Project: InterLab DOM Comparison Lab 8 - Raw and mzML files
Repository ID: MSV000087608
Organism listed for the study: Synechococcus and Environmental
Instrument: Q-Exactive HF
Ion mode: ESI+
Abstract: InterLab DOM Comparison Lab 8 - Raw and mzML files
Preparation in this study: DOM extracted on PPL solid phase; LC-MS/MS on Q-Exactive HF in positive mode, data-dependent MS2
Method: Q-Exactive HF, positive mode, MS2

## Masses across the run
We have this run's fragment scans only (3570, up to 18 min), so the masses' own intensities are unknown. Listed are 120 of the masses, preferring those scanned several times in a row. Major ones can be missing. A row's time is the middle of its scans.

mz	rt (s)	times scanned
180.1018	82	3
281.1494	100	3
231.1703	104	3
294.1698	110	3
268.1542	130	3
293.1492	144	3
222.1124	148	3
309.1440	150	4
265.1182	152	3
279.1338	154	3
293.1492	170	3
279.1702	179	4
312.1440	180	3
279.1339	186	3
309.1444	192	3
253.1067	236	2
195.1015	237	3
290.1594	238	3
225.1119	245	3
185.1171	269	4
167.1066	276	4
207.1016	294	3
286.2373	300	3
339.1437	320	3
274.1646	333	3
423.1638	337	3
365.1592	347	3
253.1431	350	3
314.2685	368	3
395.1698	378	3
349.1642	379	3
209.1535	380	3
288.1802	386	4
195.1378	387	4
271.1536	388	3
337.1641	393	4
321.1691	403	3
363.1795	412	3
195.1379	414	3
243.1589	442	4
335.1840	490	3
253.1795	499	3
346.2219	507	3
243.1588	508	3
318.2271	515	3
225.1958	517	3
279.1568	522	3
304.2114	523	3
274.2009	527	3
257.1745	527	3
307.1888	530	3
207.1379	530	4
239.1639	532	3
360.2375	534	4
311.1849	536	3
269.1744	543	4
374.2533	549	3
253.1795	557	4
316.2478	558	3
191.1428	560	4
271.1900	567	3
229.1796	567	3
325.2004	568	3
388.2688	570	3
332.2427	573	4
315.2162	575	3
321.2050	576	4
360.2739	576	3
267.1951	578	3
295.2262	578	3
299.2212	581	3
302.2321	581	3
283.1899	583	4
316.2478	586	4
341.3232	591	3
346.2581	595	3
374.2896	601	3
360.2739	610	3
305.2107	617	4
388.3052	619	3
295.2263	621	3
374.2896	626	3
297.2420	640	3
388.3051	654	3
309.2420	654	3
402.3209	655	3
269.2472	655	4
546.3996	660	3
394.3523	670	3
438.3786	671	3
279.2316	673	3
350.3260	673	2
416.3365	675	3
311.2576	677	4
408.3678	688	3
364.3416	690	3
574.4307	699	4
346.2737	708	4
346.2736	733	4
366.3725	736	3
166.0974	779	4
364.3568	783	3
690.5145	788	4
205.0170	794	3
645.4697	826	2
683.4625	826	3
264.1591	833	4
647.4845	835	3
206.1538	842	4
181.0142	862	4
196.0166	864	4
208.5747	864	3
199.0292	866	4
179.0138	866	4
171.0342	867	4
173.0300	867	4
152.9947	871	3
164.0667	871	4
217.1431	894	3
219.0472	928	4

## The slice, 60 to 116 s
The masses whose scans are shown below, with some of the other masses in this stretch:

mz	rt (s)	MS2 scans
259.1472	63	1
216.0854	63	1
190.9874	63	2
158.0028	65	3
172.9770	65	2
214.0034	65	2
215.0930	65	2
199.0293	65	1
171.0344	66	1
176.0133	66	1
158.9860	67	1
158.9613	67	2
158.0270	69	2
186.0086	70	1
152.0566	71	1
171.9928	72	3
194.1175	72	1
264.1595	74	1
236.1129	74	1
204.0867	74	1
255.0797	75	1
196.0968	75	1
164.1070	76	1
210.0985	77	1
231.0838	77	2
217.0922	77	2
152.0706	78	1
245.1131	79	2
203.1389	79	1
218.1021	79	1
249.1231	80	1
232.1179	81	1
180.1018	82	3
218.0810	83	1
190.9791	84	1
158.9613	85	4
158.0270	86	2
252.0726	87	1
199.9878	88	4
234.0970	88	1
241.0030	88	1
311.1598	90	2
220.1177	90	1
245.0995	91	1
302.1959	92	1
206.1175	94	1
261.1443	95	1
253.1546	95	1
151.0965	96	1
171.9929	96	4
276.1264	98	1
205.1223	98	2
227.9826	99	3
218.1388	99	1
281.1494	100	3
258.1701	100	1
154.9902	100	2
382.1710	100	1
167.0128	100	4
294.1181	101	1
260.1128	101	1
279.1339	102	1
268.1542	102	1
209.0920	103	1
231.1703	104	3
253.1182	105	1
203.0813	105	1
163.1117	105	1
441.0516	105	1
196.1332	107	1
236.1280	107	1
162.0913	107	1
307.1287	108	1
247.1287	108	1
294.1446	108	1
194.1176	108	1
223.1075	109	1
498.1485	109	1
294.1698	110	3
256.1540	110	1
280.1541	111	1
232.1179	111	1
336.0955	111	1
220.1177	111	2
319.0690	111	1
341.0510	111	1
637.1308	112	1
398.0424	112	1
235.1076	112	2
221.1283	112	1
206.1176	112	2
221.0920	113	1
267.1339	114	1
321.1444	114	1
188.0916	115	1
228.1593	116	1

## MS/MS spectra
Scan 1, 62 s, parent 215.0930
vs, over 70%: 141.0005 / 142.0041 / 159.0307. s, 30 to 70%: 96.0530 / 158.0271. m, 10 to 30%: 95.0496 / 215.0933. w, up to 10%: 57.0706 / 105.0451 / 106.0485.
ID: Neutral losses: C4H8 to 159.0307. Low-mass fragments fit 105.0451 C6H5N2+, 95.0496 C6H7O+.

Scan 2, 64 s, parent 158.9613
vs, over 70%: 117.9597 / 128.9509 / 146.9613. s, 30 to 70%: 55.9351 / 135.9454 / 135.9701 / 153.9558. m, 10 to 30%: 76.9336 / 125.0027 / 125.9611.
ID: Likely salt cluster ion.

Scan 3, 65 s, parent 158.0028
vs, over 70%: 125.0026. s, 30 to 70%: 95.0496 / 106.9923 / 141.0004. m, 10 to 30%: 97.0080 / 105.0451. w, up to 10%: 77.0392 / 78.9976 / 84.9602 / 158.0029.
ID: No confident match or formula.

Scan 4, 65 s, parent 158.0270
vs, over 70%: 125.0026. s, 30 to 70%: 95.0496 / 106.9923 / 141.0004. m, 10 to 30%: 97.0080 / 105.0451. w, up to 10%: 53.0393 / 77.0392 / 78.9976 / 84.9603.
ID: Ion formula C6H8NO2S+; adduct and structure open. Some main peaks are unassigned, so the spectrum may be mixed.

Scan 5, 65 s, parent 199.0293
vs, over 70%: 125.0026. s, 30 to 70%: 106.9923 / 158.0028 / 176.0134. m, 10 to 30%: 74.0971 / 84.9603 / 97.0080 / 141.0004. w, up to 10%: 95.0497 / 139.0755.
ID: Low-mass fragments fit 95.0497 C6H7O+.

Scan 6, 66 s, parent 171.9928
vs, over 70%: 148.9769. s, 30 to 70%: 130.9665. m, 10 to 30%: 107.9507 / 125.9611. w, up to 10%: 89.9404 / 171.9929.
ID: Likely inorganic or metal-containing ion.

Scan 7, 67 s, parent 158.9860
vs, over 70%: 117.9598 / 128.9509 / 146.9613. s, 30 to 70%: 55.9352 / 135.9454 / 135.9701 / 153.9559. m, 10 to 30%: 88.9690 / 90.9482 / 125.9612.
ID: Likely inorganic or metal-containing ion.

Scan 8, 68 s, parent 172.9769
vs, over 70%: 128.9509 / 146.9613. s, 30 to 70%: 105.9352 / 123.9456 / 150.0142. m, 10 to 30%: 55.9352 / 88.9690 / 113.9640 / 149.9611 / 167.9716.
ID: Likely inorganic or metal-containing ion.

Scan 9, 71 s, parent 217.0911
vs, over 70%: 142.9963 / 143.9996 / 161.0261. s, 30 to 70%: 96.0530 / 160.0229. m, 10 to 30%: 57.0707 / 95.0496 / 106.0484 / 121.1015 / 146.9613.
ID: Low-mass fragments fit 121.1015 C9H13+, 95.0496 C6H7O+.

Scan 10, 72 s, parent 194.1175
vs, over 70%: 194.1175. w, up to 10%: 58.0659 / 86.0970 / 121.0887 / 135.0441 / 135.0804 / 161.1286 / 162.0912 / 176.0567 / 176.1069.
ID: Likely formula C11H15NO2 ([M+H]+, ion C11H16NO2+).
Assigned peaks:
  58.0659 C3H8N+
  86.0970 C5H12N+
  121.0887 C8H11N+•
  135.0441 C8H7O2+ loss of C3H9N
  135.0804 C9H11O+ loss of C2H5NO
  162.0912 C10H12NO+ loss of CH4O
  176.1069 C11H14NO+ loss of H2O
  194.1175 C11H16NO2+ (precursor)

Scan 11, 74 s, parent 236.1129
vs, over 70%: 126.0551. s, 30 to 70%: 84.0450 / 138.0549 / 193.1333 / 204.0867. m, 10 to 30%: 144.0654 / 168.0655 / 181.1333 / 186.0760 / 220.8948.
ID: Likely formula C9H17NO6 ([M+H]+, ion C9H18NO6+). Likely class: Organooxygen compounds.
Assigned peaks:
  84.0450 C4H6NO+
  126.0551 C6H8NO2+
  138.0549 C7H8NO2+
  144.0654 C6H10NO3+ loss of C3H8O3
  168.0655 C8H10NO3+
  186.0760 C8H12NO4+
  204.0867 C8H14NO5+ loss of CH4O

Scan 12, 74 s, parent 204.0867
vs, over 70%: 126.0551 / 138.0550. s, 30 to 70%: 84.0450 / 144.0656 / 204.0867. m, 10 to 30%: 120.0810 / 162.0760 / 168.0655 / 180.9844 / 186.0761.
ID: Ion formula C8H14NO5+; adduct and structure open.
Assigned peaks:
  84.0450 C4H6NO+
  126.0551 C6H8NO2+ loss of C2H6O3
  138.0550 C7H8NO2+
  144.0656 C6H10NO3+ loss of C2H4O2
  162.0760 C6H12NO4+ loss of C2H2O
  168.0655 C8H10NO3+ loss of 2 H2O
  186.0761 C8H12NO4+ loss of H2O
  204.0867 C8H14NO5+ (precursor)

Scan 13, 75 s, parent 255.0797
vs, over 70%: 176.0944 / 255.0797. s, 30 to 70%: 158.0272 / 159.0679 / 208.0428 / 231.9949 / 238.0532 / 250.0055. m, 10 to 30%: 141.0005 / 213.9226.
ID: Best ion formula, uncertain: C11H15N2O3S+.
Assigned peaks:
  141.0005 C6H5O2S+
  158.0272 C6H8NO2S+ loss of C5H7NO
  159.0679 C10H9NO+•
  176.0944 C10H12N2O+•
  208.0428 C10H10NO2S+ loss of CH5NO
  238.0532 C11H12NO3S+ loss of NH3
  255.0797 C11H15N2O3S+ (precursor)

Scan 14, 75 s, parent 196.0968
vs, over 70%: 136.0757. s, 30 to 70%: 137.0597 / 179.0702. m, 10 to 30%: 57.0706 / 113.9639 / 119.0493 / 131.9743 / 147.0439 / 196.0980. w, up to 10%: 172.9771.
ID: Formula C10H13NO3, ion [M+H]+. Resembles Tyrosine methyl ester (COC(=O)C(N)Cc1ccc(O)cc1) but not peak for peak; possibly an isomer.
Assigned peaks:
  119.0493 C8H7O+ loss of C2H7NO2
  136.0757 C8H10NO+ loss of C2H4O2
  137.0597 C8H9O2+ loss of C2H5NO
  147.0439 C9H7O2+
  179.0702 C10H11O3+ loss of NH3
  196.0980 C10H14NO3+ (precursor)

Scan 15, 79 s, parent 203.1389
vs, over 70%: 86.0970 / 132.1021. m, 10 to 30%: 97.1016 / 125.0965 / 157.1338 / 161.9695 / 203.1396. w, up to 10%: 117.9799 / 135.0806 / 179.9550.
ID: Likely formula C9H18N2O3 ([M+H]+, ion C9H19N2O3+).
Assigned peaks:
  86.0970 C5H12N+
  97.1016 C7H13+
  125.0965 C8H13O+ loss of CH6N2O2
  132.1021 C6H14NO2+ loss of C3H5NO
  157.1338 C8H17N2O+ loss of CH2O2
  203.1396 C9H19N2O3+ (precursor)
Structure candidates for C9H18N2O3 [M+H]+, most likely first:
  Ala-Leu, CC(C)CC(NC(=O)C(C)N)C(=O)O, p=0.25
  Ala-Ile, CCC(C)C(NC(=O)C(C)N)C(=O)O, p=0.20
  none of these, p=0.55

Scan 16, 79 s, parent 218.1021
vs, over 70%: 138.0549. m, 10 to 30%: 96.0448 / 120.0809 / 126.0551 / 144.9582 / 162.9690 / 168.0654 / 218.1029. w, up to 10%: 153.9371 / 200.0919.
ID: Ion formula C9H16NO5+; adduct and structure open. Likely class: Organooxygen compounds.
Assigned peaks:
  96.0448 C5H6NO+
  120.0809 C8H10N+
  126.0551 C6H8NO2+ loss of C3H8O3
  138.0549 C7H8NO2+
  168.0654 C8H10NO3+
  200.0919 C9H14NO4+ loss of H2O
  218.1029 C9H16NO5+ (precursor)

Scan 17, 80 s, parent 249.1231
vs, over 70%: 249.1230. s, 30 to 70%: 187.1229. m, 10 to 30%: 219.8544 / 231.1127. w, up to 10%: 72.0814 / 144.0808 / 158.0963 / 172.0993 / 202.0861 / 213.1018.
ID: Ion formula C13H17N2O3+; adduct and structure open.
Assigned peaks:
  72.0814 C4H10N+
  144.0808 C10H10N+
  158.0963 C11H12N+ loss of C2H5NO3
  172.0993 C11H12N2+•
  187.1229 C12H15N2+ loss of CH2O3
  202.0861 C12H12NO2+ loss of CH5NO
  213.1018 C13H13N2O+ loss of 2 H2O
  231.1127 C13H15N2O2+ loss of H2O
  249.1230 C13H17N2O3+ (precursor)

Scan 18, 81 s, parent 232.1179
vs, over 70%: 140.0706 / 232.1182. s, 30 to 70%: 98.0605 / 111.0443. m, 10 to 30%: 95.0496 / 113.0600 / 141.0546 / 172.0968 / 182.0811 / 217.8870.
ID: Ion formula C10H18NO5+; adduct and structure open.
Assigned peaks:
  95.0496 C6H7O+
  98.0605 C5H8NO+
  111.0443 C6H7O2+
  113.0600 C6H9O2+
  140.0706 C7H10NO2+ loss of C3H8O3
  141.0546 C7H9O3+ loss of C3H9NO2
  172.0968 C8H14NO3+ loss of C2H4O2
  182.0811 C9H12NO3+
  232.1182 C10H18NO5+ (precursor)

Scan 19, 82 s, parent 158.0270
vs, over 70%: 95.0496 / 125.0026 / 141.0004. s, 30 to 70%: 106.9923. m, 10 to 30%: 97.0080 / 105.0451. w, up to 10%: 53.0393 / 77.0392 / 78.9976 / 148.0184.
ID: Ion formula C6H8NO2S+; adduct and structure open.
Assigned peaks:
  53.0393 C4H5+
  77.0392 C6H5+ loss of H3NO2S
  95.0496 C6H7O+ loss of HNOS
  141.0004 C6H5O2S+ loss of NH3

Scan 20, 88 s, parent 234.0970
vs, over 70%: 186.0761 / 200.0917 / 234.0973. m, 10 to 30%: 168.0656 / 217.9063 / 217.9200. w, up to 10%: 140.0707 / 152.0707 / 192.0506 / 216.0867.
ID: Likely formula C9H15NO6 ([M+H]+, ion C9H16NO6+).
Assigned peaks:
  140.0707 C7H10NO2+ loss of C2H6O4
  152.0707 C8H10NO2+
  168.0656 C8H10NO3+
  186.0761 C8H12NO4+ loss of CH4O2
  192.0506 C6H10NO6+ loss of C3H6
  216.0867 C9H14NO5+ loss of H2O
  234.0973 C9H16NO6+ (precursor)

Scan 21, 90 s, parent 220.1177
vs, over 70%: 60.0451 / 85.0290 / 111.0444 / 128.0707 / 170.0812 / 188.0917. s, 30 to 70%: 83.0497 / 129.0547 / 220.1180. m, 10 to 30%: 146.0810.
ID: Likely formula C9H17NO5 ([M+H]+, ion C9H18NO5+).
Assigned peaks:
  60.0451 C2H6NO+
  83.0497 C5H7O+
  85.0290 C4H5O2+
  111.0444 C6H7O2+
  128.0707 C6H10NO2+ loss of C3H8O3
  129.0547 C6H9O3+ loss of C3H9NO2
  146.0810 C6H12NO3+ loss of C3H6O2
  170.0812 C8H12NO3+
  188.0917 C8H14NO4+ loss of CH4O
  220.1180 C9H18NO5+ (precursor)

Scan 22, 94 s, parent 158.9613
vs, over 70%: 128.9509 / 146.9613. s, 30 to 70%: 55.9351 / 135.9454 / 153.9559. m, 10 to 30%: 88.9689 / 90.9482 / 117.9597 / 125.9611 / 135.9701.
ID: Likely salt cluster ion.

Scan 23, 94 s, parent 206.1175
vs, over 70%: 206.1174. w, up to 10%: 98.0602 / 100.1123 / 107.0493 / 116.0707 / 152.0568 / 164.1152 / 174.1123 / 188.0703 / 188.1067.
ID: Best ion formula, uncertain: C12H16NO2+.

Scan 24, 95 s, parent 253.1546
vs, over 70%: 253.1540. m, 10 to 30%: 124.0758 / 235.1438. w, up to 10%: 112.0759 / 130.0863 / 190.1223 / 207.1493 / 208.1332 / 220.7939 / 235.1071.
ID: Ion formula C13H21N2O3+; adduct and structure open.
Assigned peaks:
  112.0759 C6H10NO+
  124.0758 C7H10NO+
  130.0863 C6H12NO2+
  190.1223 C12H16NO+ loss of CH5NO2
  207.1493 C12H19N2O+ loss of CH2O2
  208.1332 C12H18NO2+ loss of CH3NO
  235.1438 C13H19N2O2+ loss of H2O
  253.1540 C13H21N2O3+ (precursor)

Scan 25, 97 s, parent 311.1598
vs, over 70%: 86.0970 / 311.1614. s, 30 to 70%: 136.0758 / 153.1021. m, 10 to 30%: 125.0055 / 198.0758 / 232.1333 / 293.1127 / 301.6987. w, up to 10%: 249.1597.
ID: Likely formula C15H22N2O5 ([M+H]+, ion C15H23N2O5+).
Assigned peaks:
  86.0970 C5H12N+
  136.0758 C8H10NO+
  153.1021 C8H13N2O+
  198.0758 C9H12NO4+
  232.1333 C14H18NO2+ loss of CH5NO3
  249.1597 C14H21N2O2+ loss of CH2O3
  311.1614 C15H23N2O5+ (precursor)
Structure candidates for C15H22N2O5 [M+H]+, most likely first:
  CC(C)CC(N)C(=O)NC(Cc1ccc(O)c(O)c1)C(=O)O, p=0.10
  CCC(C)C(N)C(=O)NC(Cc1ccc(O)c(O)c1)C(=O)O (in silico), p=0.05
  none of these, p=0.85

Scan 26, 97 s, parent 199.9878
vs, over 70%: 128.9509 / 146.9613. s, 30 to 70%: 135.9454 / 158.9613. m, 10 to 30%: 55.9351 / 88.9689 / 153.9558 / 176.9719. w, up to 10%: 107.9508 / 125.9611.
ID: Likely inorganic or metal-containing ion.

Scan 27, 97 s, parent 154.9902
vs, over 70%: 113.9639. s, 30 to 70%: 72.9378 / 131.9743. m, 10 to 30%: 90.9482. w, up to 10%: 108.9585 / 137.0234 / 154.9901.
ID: Likely inorganic or metal-containing ion.

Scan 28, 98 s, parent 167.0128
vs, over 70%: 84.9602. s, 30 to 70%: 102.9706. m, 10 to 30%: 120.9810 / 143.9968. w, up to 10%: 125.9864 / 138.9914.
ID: Likely inorganic or metal-containing ion.

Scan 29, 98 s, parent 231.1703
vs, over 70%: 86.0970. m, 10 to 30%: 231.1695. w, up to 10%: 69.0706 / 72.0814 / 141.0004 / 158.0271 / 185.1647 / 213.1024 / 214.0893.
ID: Tentatively H-Ile-Val-OH, CCC(C)C(N)C(=O)NC(C(=O)O)C(C)C or a related isomer (C11H22N2O3, [M+H]+).
Assigned peaks:
  69.0706 C5H9+
  86.0970 C5H12N+
  231.1695 C11H23N2O3+ (precursor)

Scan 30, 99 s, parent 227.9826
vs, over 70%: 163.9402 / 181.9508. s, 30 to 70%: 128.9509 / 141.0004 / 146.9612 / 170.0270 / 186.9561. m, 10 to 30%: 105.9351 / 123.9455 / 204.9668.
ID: Likely inorganic or metal-containing ion.

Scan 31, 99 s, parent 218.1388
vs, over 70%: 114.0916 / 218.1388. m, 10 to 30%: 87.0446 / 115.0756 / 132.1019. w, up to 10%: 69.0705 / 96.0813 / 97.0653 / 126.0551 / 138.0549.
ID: Ion formula C10H20NO4+; adduct and structure open.
Assigned peaks:
  69.0705 C5H9+
  87.0446 C4H7O2+
  96.0813 C6H10N+
  97.0653 C6H9O+
  114.0916 C6H12NO+
  115.0756 C6H11O2+
  132.1019 C6H14NO2+ loss of C4H6O2
  138.0549 C7H8NO2+
  218.1388 C10H20NO4+ (precursor)

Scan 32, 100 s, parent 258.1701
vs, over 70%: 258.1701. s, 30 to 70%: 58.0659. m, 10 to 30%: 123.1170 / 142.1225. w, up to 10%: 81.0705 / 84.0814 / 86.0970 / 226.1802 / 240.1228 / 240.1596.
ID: Likely formula C13H23NO4 ([M+H]+, ion C13H24NO4+).
Assigned peaks:
  58.0659 C3H8N+
  81.0705 C6H9+
  84.0814 C5H10N+
  86.0970 C5H12N+
  123.1170 C9H15+
  142.1225 C8H16NO+
  240.1596 C13H22NO3+ loss of H2O
  258.1701 C13H24NO4+ (precursor)

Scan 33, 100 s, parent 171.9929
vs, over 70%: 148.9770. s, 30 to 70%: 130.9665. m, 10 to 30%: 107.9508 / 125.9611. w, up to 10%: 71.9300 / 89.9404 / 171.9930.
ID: Likely inorganic or metal-containing ion.

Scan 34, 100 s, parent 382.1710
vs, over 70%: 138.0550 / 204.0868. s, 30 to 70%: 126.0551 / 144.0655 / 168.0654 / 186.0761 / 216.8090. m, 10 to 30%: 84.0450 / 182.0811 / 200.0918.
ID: Likely formula C15H27NO10 ([M+H]+, ion C15H28NO10+).
Assigned peaks:
  84.0450 C4H6NO+
  126.0551 C6H8NO2+
  138.0550 C7H8NO2+
  144.0655 C6H10NO3+
  168.0654 C8H10NO3+
  182.0811 C9H12NO3+
  186.0761 C8H12NO4+
  200.0918 C9H14NO4+
  204.0868 C8H14NO5+

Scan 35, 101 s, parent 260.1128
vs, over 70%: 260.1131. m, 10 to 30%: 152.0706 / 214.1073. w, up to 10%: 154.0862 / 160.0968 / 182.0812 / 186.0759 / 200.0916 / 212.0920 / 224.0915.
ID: Likely formula C11H17NO6 ([M+H]+, ion C11H18NO6+).
Assigned peaks:
  152.0706 C8H10NO2+
  154.0862 C8H12NO2+
  160.0968 C7H14NO3+
  182.0812 C9H12NO3+ loss of C2H6O3
  186.0759 C8H12NO4+ loss of C3H6O2
  200.0916 C9H14NO4+ loss of C2H4O2
  212.0920 C10H14NO4+ loss of CH4O2
  214.1073 C10H16NO4+ loss of CH2O2
  224.0915 C11H14NO4+ loss of 2 H2O
  260.1131 C11H18NO6+ (precursor)

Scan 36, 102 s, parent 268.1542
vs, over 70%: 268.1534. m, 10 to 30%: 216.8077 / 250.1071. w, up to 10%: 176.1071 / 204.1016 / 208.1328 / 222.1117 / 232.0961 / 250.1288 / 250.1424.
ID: Best ion formula, uncertain: C14H22NO4+. This ion alone may not settle the call.

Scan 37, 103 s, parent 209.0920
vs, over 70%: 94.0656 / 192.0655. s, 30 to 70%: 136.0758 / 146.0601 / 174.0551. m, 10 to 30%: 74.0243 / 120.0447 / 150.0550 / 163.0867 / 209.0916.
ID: C10H12N2O3, seen as [M+H]+. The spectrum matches Kynurenine, Nc1ccccc1C(=O)CC(N)C(=O)O (MSI level 2).
Assigned peaks:
  74.0243 C2H4NO2+
  94.0656 C6H8N+
  120.0447 C7H6NO+ loss of C3H7NO2
  136.0758 C8H10NO+ loss of C2H3NO2
  146.0601 C9H8NO+ loss of CH5NO2
  150.0550 C8H8NO2+ loss of C2H5NO
  163.0867 C9H11N2O+ loss of CH2O2
  174.0551 C10H8NO2+ loss of H2O + NH3
  192.0655 C10H10NO3+ loss of NH3
  209.0916 C10H13N2O3+ (precursor)

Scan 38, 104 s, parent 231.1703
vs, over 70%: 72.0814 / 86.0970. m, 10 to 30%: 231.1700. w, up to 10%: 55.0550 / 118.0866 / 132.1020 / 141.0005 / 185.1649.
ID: Neutral formula C11H22N2O3 ([M+H]+); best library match ValylIsoleucine, SMILES CCC(C)C(NC(=O)C(N)C(C)C)C(=O)O. Alternative with the same formula: Leucylvaline (CC(C)CC(N)C(=O)NC(C(=O)O)C(C)C).
Assigned peaks:
  55.0550 C4H7+
  72.0814 C4H10N+
  86.0970 C5H12N+
  132.1020 C6H14NO2+ loss of C5H9NO
  185.1649 C10H21N2O+ loss of CH2O2
  231.1700 C11H23N2O3+ (precursor)

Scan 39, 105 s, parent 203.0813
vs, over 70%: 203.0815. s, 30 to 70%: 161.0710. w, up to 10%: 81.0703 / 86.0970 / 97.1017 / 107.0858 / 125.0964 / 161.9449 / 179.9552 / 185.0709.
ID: Likely formula C11H10N2O2 ([M+H]+, ion C11H11N2O2+).
Assigned peaks:
  107.0858 C8H11+ loss of C3N2O2
  161.0710 C9H9N2O+ loss of C2H2O
  185.0709 C11H9N2O+ loss of H2O
  203.0815 C11H11N2O2+ (precursor)

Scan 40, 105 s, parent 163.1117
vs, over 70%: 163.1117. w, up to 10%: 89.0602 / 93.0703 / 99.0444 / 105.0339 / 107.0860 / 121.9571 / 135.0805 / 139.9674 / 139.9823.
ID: Ion formula C11H15O+; adduct and structure open.
Assigned peaks:
  93.0703 C7H9+ loss of C4H6O
  105.0339 C7H5O+ loss of C4H10
  107.0860 C8H11+ loss of C3H4O
  135.0805 C9H11O+ loss of C2H4
  163.1117 C11H15O+ (precursor)

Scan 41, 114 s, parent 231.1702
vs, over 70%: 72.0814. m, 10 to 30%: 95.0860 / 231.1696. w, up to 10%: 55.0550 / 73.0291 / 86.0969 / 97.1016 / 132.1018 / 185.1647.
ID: Likely formula C11H22N2O3 ([M+H]+, ion C11H23N2O3+).
Assigned peaks:
  55.0550 C4H7+
  72.0814 C4H10N+
  73.0291 C3H5O2+
  86.0969 C5H12N+
  95.0860 C7H11+
  132.1018 C6H14NO2+ loss of C5H9NO
  185.1647 C10H21N2O+ loss of CH2O2
  231.1696 C11H23N2O3+ (precursor)
Structure candidates for C11H22N2O3 [M+H]+, most likely first:
  Valylleucine, CC(C)CC(NC(=O)C(N)C(C)C)C(=O)O, p=0.08
  ValylIsoleucine, CCC(C)C(NC(=O)C(N)C(C)C)C(=O)O, p=0.05
  none of these, p=0.87

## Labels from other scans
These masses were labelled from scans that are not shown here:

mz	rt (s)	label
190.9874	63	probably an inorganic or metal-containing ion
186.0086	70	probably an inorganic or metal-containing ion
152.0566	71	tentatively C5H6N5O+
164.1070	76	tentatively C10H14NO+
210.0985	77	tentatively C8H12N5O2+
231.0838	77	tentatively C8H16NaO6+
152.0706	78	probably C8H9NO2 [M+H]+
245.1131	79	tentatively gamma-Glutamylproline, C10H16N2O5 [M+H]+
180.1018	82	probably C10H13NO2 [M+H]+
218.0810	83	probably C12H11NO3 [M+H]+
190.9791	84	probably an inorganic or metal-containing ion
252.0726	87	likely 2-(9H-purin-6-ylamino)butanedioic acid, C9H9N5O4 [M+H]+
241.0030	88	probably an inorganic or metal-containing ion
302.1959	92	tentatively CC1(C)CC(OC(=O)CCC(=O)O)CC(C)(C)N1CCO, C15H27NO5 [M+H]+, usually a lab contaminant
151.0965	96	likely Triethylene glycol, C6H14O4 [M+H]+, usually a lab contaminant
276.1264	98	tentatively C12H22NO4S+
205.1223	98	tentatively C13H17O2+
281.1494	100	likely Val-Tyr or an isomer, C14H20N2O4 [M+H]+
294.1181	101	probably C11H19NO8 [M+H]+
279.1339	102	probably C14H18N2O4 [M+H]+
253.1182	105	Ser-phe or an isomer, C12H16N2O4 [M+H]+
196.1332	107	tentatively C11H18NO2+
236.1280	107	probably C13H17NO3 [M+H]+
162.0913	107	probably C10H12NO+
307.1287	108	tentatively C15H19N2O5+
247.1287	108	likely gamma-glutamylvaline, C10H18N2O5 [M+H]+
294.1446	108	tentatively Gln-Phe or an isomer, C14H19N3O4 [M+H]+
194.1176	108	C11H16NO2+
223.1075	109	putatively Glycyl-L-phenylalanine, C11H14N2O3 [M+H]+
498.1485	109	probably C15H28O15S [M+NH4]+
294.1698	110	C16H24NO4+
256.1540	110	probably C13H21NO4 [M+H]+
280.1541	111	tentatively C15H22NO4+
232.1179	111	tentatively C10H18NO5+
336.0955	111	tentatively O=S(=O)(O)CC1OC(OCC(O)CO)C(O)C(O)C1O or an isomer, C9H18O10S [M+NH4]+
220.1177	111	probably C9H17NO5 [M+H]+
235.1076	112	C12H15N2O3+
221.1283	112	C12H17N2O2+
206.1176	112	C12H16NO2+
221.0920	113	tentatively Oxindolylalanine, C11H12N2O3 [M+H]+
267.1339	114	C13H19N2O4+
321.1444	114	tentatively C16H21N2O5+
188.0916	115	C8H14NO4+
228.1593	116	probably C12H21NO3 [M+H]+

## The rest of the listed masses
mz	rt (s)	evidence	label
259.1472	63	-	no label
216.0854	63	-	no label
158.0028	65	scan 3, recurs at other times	no label (perhaps background, or a peak's tail)
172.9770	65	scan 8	probably an inorganic or metal-containing ion
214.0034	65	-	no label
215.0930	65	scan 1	no label
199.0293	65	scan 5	no label
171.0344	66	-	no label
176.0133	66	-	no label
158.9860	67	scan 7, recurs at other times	probably an inorganic or metal-containing ion (perhaps background, or a peak's tail)
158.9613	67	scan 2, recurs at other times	probably a salt cluster ion (perhaps background, or a peak's tail)
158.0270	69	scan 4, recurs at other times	probably C6H8NO2S+ (the spectrum may be mixed) (perhaps background, or a peak's tail)
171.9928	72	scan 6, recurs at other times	probably an inorganic or metal-containing ion (perhaps background, or a peak's tail)
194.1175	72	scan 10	probably C11H15NO2 [M+H]+
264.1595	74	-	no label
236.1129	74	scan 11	probably C9H17NO6 [M+H]+
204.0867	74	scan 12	C8H14NO5+
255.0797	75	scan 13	tentatively C11H15N2O3S+
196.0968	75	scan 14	tentatively Tyrosine methyl ester or an isomer, C10H13NO3 [M+H]+
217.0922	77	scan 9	no label
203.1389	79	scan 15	probably C9H18N2O3 [M+H]+
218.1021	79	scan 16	C9H16NO5+
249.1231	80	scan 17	C13H17N2O3+
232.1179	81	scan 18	C10H18NO5+
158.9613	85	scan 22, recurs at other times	probably a salt cluster ion (perhaps background, or a peak's tail)
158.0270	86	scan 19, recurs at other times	C6H8NO2S+ (perhaps background, or a peak's tail)
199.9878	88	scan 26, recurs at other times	probably an inorganic or metal-containing ion (perhaps background, or a peak's tail)
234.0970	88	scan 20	probably C9H15NO6 [M+H]+
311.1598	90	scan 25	probably C15H22N2O5 [M+H]+
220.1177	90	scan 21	probably C9H17NO5 [M+H]+
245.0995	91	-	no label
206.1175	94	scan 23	tentatively C12H16NO2+
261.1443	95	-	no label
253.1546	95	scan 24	C13H21N2O3+
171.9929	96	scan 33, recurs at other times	probably an inorganic or metal-containing ion (perhaps background, or a peak's tail)
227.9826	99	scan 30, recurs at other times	probably an inorganic or metal-containing ion (perhaps background, or a peak's tail)
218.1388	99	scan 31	C10H20NO4+
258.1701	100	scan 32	probably C13H23NO4 [M+H]+
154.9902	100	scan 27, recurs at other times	probably an inorganic or metal-containing ion (perhaps background, or a peak's tail)
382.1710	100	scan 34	probably C15H27NO10 [M+H]+
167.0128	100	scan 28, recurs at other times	probably an inorganic or metal-containing ion (perhaps background, or a peak's tail)
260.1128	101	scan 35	probably C11H17NO6 [M+H]+
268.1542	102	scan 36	tentatively C14H22NO4+
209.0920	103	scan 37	putatively Kynurenine, C10H12N2O3 [M+H]+
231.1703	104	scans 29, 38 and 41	putatively ValylIsoleucine or an isomer, C11H22N2O3 [M+H]+
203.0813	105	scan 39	probably C11H10N2O2 [M+H]+
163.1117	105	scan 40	C11H15O+
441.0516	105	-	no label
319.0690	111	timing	probably [M+H]+ of the molecule that gives 336.0955 (tentatively O=S(=O)(O)CC1OC(OCC(O)CO)C(O)C(O)C1O or an isomer)
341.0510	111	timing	probably [M+Na]+ of the molecule that gives 336.0955 (tentatively O=S(=O)(O)CC1OC(OCC(O)CO)C(O)C(O)C1O or an isomer)
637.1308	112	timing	probably [2M+H]+ of the molecule that gives 336.0955 (tentatively O=S(=O)(O)CC1OC(OCC(O)CO)C(O)C(O)C1O or an isomer)
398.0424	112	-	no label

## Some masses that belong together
- At 111 s, 4 masses probably come from one molecule, tentatively O=S(=O)(O)CC1OC(OCC(O)CO)C(O)C(O)C1O or an isomer (C9H18O10S): 336.0955 [M+NH4]+, 319.0690 [M+H]+, 341.0510 [M+Na]+ and 637.1308 [2M+H]+.